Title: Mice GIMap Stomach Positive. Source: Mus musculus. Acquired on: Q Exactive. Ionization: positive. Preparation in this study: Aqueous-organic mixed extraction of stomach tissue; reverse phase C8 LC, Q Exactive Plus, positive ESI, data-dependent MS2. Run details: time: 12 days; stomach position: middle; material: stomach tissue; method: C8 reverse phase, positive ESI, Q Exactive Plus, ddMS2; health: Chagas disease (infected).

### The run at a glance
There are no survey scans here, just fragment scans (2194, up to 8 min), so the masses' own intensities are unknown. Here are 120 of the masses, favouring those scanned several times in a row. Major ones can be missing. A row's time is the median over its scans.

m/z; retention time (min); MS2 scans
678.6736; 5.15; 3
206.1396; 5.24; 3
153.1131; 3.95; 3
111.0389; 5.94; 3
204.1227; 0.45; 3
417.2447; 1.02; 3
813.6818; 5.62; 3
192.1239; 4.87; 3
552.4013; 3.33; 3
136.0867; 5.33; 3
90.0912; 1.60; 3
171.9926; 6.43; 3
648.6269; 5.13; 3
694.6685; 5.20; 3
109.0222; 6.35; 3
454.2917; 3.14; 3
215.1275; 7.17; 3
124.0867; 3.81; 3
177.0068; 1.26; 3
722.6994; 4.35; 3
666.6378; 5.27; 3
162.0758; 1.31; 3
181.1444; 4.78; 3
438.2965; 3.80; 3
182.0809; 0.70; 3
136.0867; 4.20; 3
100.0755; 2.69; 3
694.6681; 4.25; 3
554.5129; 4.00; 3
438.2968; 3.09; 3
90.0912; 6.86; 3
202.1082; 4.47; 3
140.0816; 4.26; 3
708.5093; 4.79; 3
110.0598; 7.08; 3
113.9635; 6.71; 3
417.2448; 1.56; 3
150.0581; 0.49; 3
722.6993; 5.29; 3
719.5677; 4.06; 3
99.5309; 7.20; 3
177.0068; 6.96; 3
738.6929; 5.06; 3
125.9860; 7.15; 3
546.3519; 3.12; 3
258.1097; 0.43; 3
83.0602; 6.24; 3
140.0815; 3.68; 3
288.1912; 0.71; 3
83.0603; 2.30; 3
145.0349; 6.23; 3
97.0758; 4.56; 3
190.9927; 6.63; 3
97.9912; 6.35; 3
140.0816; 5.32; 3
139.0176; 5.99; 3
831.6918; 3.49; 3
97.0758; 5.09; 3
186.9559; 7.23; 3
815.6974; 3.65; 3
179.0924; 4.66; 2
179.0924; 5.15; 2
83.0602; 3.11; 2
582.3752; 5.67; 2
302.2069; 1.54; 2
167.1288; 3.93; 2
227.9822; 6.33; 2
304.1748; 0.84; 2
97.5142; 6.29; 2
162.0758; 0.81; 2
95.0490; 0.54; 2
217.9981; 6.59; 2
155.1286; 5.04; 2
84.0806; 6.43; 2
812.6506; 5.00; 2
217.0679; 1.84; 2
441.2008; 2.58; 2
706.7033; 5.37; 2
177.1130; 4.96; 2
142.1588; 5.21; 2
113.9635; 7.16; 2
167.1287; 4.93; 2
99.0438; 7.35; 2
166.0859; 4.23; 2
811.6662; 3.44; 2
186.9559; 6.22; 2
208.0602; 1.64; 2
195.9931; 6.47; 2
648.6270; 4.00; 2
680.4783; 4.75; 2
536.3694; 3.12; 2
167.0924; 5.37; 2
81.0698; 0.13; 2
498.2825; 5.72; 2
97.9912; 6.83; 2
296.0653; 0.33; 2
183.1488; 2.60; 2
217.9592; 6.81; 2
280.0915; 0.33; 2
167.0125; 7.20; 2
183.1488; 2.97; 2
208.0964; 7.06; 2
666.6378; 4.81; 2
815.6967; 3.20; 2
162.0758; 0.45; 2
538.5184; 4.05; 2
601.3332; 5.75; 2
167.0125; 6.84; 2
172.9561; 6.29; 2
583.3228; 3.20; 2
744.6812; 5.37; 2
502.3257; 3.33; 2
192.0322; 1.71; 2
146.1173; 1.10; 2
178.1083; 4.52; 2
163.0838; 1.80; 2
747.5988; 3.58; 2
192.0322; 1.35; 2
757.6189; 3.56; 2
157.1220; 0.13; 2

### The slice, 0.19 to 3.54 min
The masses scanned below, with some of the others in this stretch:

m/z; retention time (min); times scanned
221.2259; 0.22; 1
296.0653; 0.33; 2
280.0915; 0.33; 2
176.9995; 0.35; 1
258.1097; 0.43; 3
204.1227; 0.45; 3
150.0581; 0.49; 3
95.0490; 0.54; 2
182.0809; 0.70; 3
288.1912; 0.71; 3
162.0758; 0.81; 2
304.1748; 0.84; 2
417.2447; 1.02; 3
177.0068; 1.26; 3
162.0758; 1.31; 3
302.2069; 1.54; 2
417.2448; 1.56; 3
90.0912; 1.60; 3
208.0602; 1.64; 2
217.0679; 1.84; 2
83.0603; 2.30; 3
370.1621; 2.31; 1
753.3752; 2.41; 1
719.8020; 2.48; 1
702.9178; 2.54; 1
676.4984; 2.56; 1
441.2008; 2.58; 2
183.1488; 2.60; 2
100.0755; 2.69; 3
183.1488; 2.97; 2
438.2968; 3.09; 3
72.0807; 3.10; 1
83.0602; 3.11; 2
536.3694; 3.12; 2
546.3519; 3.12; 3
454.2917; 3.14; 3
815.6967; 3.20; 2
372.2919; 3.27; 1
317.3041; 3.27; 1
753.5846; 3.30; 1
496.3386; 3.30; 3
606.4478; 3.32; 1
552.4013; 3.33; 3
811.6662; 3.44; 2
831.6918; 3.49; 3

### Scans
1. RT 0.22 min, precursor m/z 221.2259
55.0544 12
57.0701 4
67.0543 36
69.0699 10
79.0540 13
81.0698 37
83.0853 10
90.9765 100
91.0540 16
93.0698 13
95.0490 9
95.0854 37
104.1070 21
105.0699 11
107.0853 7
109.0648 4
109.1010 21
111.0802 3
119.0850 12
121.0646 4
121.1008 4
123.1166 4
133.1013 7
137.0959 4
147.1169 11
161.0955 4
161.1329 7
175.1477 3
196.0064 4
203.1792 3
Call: The ion is C16H29+.
Peak assignments: 55.0544: C4H7+ | 57.0701: C4H9+ | 67.0543: C5H7+ | 69.0699: C5H9+ | 79.0540: C6H7+ | 81.0698: C6H9+ | 83.0853: C6H11+ | 93.0698: C7H9+ | 95.0854: C7H11+ | 107.0853: C8H11+ | 109.1010: C8H13+ | 123.1166: C9H15+

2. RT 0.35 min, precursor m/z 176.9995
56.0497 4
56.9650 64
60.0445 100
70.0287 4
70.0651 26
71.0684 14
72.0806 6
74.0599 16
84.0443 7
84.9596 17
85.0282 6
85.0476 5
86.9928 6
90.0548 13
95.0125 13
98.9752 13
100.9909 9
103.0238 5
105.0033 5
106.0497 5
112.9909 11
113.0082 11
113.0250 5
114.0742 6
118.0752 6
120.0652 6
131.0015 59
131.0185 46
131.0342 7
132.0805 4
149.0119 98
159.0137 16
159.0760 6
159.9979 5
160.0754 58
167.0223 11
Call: Unassigned.

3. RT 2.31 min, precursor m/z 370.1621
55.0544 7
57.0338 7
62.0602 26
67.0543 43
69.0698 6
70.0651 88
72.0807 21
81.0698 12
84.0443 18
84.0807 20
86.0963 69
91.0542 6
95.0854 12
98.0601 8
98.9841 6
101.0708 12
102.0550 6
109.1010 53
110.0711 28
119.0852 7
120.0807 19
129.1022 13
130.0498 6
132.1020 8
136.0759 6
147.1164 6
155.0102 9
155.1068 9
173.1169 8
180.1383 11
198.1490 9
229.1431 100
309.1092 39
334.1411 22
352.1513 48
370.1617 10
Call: Tentatively the lipid LPE 9:1;O (C14H28NO8P, [M+H]+).
Peak assignments: 55.0544: C4H7+ | 57.0338: C3H5O+ | 62.0602: C2H8NO+ | 67.0543: C5H7+ | 69.0698: C5H9+ | 70.0651: C4H8N+ | 72.0807: C4H10N+ | 81.0698: C6H9+ | 84.0443: C4H6NO+ | 84.0807: C5H10N+ | 86.0963: C5H12N+ | 91.0542: C7H7+ | 95.0854: C7H11+ | 98.0601: C5H8NO+ | 98.9841: H4O4P+ | 102.0550: C4H8NO2+ | 109.1010: C8H13+ | 119.0852: C9H11+ | 120.0807: C8H10N+ | 130.0498: C5H8NO3+ | 132.1020: C6H14NO2+ | 136.0759: C8H10NO+ | 147.1164: C11H15+ | 155.0102: C3H8O5P+ | 155.1068: C9H15O2+ | 173.1169: C9H17O3+ | 180.1383: C11H18NO+ | 198.1490: C11H20NO2+ | 229.1431: C12H21O4+ | 309.1092: C12H22O7P+ | 334.1411: C14H25NO6P+ | 352.1513: C14H27NO7P+ | 370.1617: C14H29NO8P+ (precursor)

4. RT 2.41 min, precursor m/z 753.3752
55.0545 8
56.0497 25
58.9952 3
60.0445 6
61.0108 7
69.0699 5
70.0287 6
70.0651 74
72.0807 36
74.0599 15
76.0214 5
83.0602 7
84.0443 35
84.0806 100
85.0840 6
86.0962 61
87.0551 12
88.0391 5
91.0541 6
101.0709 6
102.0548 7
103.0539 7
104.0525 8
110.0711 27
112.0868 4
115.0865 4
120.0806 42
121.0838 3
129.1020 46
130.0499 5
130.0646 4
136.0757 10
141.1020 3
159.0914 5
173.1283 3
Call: Ranked ion formulas (unconfirmed): C32H57N4O16+, score 0.51. Top candidate: [M+H]+ of C32H56N4O16. Assuming C32H57N4O16+: assigned ions: 159.0914 C10H11N2+, 136.0757 C8H10NO+, 130.0499 C5H8NO3+, 129.1020 C6H13N2O+, 120.0806 C8H10N+, 110.0711 C5H8N3+, 103.0539 C8H7+, 102.0548 C4H8NO2+, 101.0709 C4H9N2O+, 91.0541 C7H7+, 88.0391 C3H6NO2+, 87.0551 C3H7N2O+, 86.0962 C5H12N+, 84.0806 C5H10N+, 84.0443 C4H6NO+, 83.0602 C4H7N2+, 74.0599 C3H8NO+, 72.0807 C4H10N+, 70.0651 C4H8N+, 70.0287 C3H4NO+, 69.0699 C5H9+, 60.0445 C2H6NO+, 56.0497 C3H6N+, 55.0545 C4H7+.

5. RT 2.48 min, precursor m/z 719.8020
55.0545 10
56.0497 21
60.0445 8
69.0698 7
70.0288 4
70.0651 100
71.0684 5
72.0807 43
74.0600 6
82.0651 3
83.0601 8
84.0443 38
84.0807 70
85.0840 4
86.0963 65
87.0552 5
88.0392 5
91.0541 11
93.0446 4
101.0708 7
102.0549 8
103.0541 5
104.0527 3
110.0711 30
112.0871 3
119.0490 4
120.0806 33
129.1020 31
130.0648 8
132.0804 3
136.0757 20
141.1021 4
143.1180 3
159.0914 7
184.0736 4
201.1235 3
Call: Small ions: 159.0914 C10H11N2+, 136.0757 C8H10NO+, 130.0648 C9H8N+, 129.1020 C6H13N2O+, 120.0806 C8H10N+, 110.0711 C5H8N3+, 103.0541 C8H7+, 102.0549 C4H8NO2+, 101.0708 C4H9N2O+, 91.0541 C7H7+, 87.0552 C3H7N2O+, 86.0963 C5H12N+, 84.0807 C5H10N+, 84.0443 C4H6NO+, 83.0601 C4H7N2+, 74.0600 C3H8NO+, 72.0807 C4H10N+, 70.0651 C4H8N+, 69.0698 C5H9+, 60.0445 C2H6NO+, 56.0497 C3H6N+, 55.0545 C4H7+.

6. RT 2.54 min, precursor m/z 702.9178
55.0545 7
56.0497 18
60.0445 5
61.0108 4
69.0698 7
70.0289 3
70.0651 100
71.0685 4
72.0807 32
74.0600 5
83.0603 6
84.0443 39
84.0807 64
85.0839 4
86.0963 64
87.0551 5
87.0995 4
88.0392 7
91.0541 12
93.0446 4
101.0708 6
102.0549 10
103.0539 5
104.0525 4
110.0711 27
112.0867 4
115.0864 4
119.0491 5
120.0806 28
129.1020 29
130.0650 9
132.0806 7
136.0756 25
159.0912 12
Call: Small ions: 159.0912 C10H11N2+, 136.0756 C8H10NO+, 132.0806 C9H10N+, 130.0650 C9H8N+, 129.1020 C6H13N2O+, 120.0806 C8H10N+, 110.0711 C5H8N3+, 103.0539 C8H7+, 102.0549 C4H8NO2+, 101.0708 C4H9N2O+, 91.0541 C7H7+, 88.0392 C3H6NO2+, 86.0963 C5H12N+, 84.0807 C5H10N+, 84.0443 C4H6NO+, 83.0603 C4H7N2+, 72.0807 C4H10N+, 70.0651 C4H8N+, 69.0698 C5H9+, 56.0497 C3H6N+, 55.0545 C4H7+.

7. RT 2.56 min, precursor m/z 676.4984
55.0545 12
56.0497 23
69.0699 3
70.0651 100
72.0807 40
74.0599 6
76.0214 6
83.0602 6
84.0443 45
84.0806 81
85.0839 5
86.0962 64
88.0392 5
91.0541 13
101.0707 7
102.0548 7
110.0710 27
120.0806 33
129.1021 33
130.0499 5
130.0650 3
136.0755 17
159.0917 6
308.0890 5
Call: Small ions: 159.0917 C10H11N2+, 136.0755 C8H10NO+, 129.1021 C6H13N2O+, 120.0806 C8H10N+, 110.0710 C5H8N3+, 102.0548 C4H8NO2+, 101.0707 C4H9N2O+, 91.0541 C7H7+, 88.0392 C3H6NO2+, 86.0962 C5H12N+, 84.0806 C5H10N+, 84.0443 C4H6NO+, 83.0602 C4H7N2+, 74.0599 C3H8NO+, 72.0807 C4H10N+, 70.0651 C4H8N+, 56.0497 C3H6N+, 55.0545 C4H7+.

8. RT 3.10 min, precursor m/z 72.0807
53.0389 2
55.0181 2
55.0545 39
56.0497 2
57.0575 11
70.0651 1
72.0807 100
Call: The ion is C4H10N+.
Peak assignments: 55.0545: C4H7+ | 56.0497: C3H6N+ | 72.0807: C4H10N+ (precursor)

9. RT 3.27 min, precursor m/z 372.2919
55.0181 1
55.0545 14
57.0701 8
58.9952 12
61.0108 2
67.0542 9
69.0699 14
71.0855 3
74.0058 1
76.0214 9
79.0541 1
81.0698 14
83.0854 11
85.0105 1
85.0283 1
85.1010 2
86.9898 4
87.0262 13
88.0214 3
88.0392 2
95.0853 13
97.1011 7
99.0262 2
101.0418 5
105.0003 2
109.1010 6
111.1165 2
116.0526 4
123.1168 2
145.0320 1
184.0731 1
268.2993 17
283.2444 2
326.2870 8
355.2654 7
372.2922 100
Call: C21H42NO2S+; most likely C21H41NO2S as [M+H]+. No structure assigned. Likely class: Carboxylic acids and derivatives.
Candidates for C21H41NO2S [M+H]+, with the chance of each: 20% CCCCCCCCCCCCCCCCCC1NC(C(=O)O)CS1 (in silico) | 80% not listed
Peak assignments: 55.0181: C3H3O+ | 55.0545: C4H7+ | 57.0701: C4H9+ | 58.9952: C2H3S+ | 61.0108: C2H5S+ | 67.0542: C5H7+ | 69.0699: C5H9+ | 71.0855: C5H11+ | 74.0058: C2H4NS+ | 76.0214: C2H6NS+ | 79.0541: C6H7+ | 81.0698: C6H9+ | 83.0854: C6H11+ | 85.0105: C4H5S+ | 85.0283: C4H5O2+ | 85.1010: C6H13+ | 86.9898: C3H3OS+ | 87.0262: C4H7S+ | 88.0214: C3H6NS+ | 88.0392: C3H6NO2+ | 95.0853: C7H11+ | 97.1011: C7H13+ | 99.0262: C5H7S+ | 101.0418: C5H9S+ | 105.0003: C3H5O2S+ | 109.1010: C8H13+ | 111.1165: C8H15+ | 116.0526: C5H10NS+ | 123.1168: C9H15+ | 145.0320: C6H9O2S+ | 268.2993: C18H38N+ | 283.2444: C18H35S+ | 326.2870: C20H40NS+ | 355.2654: C21H39O2S+ | 372.2922: C21H42NO2S+ (precursor)

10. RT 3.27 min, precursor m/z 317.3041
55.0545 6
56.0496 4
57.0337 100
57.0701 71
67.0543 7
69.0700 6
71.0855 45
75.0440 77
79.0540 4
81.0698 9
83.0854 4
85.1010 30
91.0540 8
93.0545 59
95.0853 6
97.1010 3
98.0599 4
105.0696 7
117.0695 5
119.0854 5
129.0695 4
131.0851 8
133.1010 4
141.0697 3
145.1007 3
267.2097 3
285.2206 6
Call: Level 3: C19H40O3 | [M+H]+ | MG O-16:0 or isomer.
Peak assignments: 57.0337: C3H5O+ | 57.0701: C4H9+ | 69.0700: C5H9+ | 71.0855: C5H11+ | 75.0440: C3H7O2+ | 85.1010: C6H13+ | 93.0545: C3H9O3+ | 97.1010: C7H13+

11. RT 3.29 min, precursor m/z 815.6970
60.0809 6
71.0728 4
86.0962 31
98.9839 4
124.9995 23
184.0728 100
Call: Lipid: SM 42:1;O2 (C47H95N2O6P, [M+H]+).
Peak assignments: 60.0809: C3H10N+ | 86.0962: C5H12N+ | 98.9839: H4O4P+ | 124.9995: C2H6O4P+ | 184.0728: C5H15NO4P+

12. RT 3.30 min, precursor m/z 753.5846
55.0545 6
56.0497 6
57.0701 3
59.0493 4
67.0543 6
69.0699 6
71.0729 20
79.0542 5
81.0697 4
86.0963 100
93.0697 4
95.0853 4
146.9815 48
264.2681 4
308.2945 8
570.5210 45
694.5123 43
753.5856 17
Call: The ion is C41H83N2NaO6P+.
Peak assignments: 55.0545: C4H7+ | 56.0497: C3H6N+ | 67.0543: C5H7+ | 69.0699: C5H9+ | 79.0542: C6H7+ | 81.0697: C6H9+ | 86.0963: C5H12N+ | 93.0697: C7H9+ | 95.0853: C7H11+ | 146.9815: C2H5NaO4P+ | 308.2945: C20H38NO+ | 570.5210: C36H69NNaO2+ | 694.5123: C38H74NNaO6P+ | 753.5856: C41H83N2NaO6P+ (precursor)

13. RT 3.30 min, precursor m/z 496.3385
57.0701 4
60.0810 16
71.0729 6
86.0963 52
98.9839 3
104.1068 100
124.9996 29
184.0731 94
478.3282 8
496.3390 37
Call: Level 3: LPC 16:0 | C24H50NO7P | [M+H]+.
Peak assignments: 60.0810: C3H10N+ | 86.0963: C5H12N+ | 104.1068: C5H14NO+ | 124.9996: C2H6O4P+ | 184.0731: C5H15NO4P+ | 478.3282: C24H49NO6P+ | 496.3390: C24H51NO7P+ (precursor)

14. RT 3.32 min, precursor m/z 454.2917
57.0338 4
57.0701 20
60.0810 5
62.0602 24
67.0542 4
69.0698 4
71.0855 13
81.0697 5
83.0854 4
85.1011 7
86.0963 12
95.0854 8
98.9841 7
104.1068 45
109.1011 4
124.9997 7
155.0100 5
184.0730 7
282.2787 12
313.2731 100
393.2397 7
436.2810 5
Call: The ion is C21H45NO7P+. Likely class: Glycerophospholipids.
Peak assignments: 57.0701: C4H9+ | 60.0810: C3H10N+ | 62.0602: C2H8NO+ | 71.0855: C5H11+ | 81.0697: C6H9+ | 85.1011: C6H13+ | 86.0963: C5H12N+ | 95.0854: C7H11+ | 98.9841: H4O4P+ | 104.1068: C5H14NO+ | 124.9997: C2H6O4P+ | 155.0100: C3H8O5P+ | 184.0730: C5H15NO4P+ | 282.2787: C18H36NO+ | 313.2731: C19H37O3+ | 393.2397: C19H38O6P+ | 436.2810: C21H43NO6P+

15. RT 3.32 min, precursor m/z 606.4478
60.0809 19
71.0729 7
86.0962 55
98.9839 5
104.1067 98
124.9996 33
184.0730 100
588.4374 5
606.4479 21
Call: Fragments are those of a lysophosphatidylcholine. Mass fits LPC 24:1, C32H64NO7P, as [M+H]+. Double-bond position and branching are not determined.
Peak assignments: 60.0809: C3H10N+ | 86.0962: C5H12N+ | 98.9839: H4O4P+ | 104.1067: C5H14NO+ | 124.9996: C2H6O4P+ | 184.0730: C5H15NO4P+ | 588.4374: C32H63NO6P+ | 606.4479: C32H65NO7P+ (precursor)

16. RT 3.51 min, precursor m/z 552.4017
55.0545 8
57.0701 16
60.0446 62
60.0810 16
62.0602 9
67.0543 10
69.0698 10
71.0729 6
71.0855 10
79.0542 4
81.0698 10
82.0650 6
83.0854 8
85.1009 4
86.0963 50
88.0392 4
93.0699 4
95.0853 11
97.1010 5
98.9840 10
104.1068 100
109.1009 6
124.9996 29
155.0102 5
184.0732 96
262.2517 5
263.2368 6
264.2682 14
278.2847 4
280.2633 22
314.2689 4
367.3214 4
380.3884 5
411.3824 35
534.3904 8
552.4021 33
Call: The ion is C28H59NO7P+.
Peak assignments: 55.0545: C4H7+ | 57.0701: C4H9+ | 60.0446: C2H6NO+ | 60.0810: C3H10N+ | 62.0602: C2H8NO+ | 67.0543: C5H7+ | 69.0698: C5H9+ | 71.0855: C5H11+ | 81.0698: C6H9+ | 82.0650: C5H8N+ | 83.0854: C6H11+ | 86.0963: C5H12N+ | 88.0392: C3H6NO2+ | 93.0699: C7H9+ | 95.0853: C7H11+ | 97.1010: C7H13+ | 98.9840: H4O4P+ | 104.1068: C5H14NO+ | 109.1009: C8H13+ | 124.9996: C2H6O4P+ | 155.0102: C3H8O5P+ | 184.0732: C5H15NO4P+ | 262.2517: C18H32N+ | 263.2368: C18H31O+ | 264.2682: C18H34N+ | 278.2847: C19H36N+ | 280.2633: C18H34NO+ | 314.2689: C18H36NO3+ | 380.3884: C25H50NO+ | 411.3824: C26H51O3+ | 534.3904: C28H57NO6P+ | 552.4021: C28H59NO7P+ (precursor)

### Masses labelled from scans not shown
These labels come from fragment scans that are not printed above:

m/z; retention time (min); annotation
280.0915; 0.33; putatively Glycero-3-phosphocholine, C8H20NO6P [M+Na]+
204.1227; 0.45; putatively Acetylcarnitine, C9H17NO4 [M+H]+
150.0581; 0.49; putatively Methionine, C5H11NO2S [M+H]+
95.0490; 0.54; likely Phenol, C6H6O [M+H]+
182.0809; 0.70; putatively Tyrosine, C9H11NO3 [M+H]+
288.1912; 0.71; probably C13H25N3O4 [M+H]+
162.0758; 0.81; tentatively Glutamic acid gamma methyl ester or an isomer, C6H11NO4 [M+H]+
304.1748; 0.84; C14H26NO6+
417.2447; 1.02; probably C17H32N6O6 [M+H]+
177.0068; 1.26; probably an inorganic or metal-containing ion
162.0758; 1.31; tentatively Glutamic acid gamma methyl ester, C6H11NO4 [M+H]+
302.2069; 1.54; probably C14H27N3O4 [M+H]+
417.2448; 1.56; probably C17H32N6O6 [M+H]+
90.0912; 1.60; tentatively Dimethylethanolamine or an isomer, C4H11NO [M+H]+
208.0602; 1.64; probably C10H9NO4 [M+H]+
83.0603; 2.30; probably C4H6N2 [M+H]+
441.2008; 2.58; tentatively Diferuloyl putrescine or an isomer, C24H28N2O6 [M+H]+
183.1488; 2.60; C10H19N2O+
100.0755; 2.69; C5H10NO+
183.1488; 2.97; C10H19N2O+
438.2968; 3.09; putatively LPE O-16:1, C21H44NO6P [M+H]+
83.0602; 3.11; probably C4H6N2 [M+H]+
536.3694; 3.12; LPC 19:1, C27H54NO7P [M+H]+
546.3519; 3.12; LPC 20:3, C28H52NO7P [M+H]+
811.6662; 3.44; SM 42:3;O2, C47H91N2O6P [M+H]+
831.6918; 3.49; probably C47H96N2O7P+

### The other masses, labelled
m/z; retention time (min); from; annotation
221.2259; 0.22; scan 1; C16H29+
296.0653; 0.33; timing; probably [M+K]+ of the molecule that gives 280.0915 (putatively Glycero-3-phosphocholine)
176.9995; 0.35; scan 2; unlabelled
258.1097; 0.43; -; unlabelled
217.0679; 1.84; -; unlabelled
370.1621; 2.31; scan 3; tentatively LPE 9:1;O, C14H28NO8P [M+H]+
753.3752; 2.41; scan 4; unlabelled
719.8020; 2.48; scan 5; unlabelled
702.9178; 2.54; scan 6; unlabelled
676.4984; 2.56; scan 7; unlabelled
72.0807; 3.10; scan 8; C4H10N+
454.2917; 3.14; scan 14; C21H45NO7P+
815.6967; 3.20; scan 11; SM 42:1;O2, C47H95N2O6P [M+H]+
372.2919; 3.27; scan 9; probably C21H41NO2S [M+H]+
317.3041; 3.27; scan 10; tentatively MG O-16:0 or an isomer, C19H40O3 [M+H]+
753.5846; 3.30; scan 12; C41H83N2NaO6P+
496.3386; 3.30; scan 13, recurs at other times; LPC 16:0, C24H50NO7P [M+H]+ (perhaps background, or a peak's tail)
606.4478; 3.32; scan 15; LPC 24:1, C32H64NO7P [M+H]+
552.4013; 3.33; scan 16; C28H59NO7P+

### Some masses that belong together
- At 0.33 min, 2 masses probably come from one molecule, putatively Glycero-3-phosphocholine (C8H20NO6P): 280.0915 [M+Na]+ and 296.0653 [M+K]+.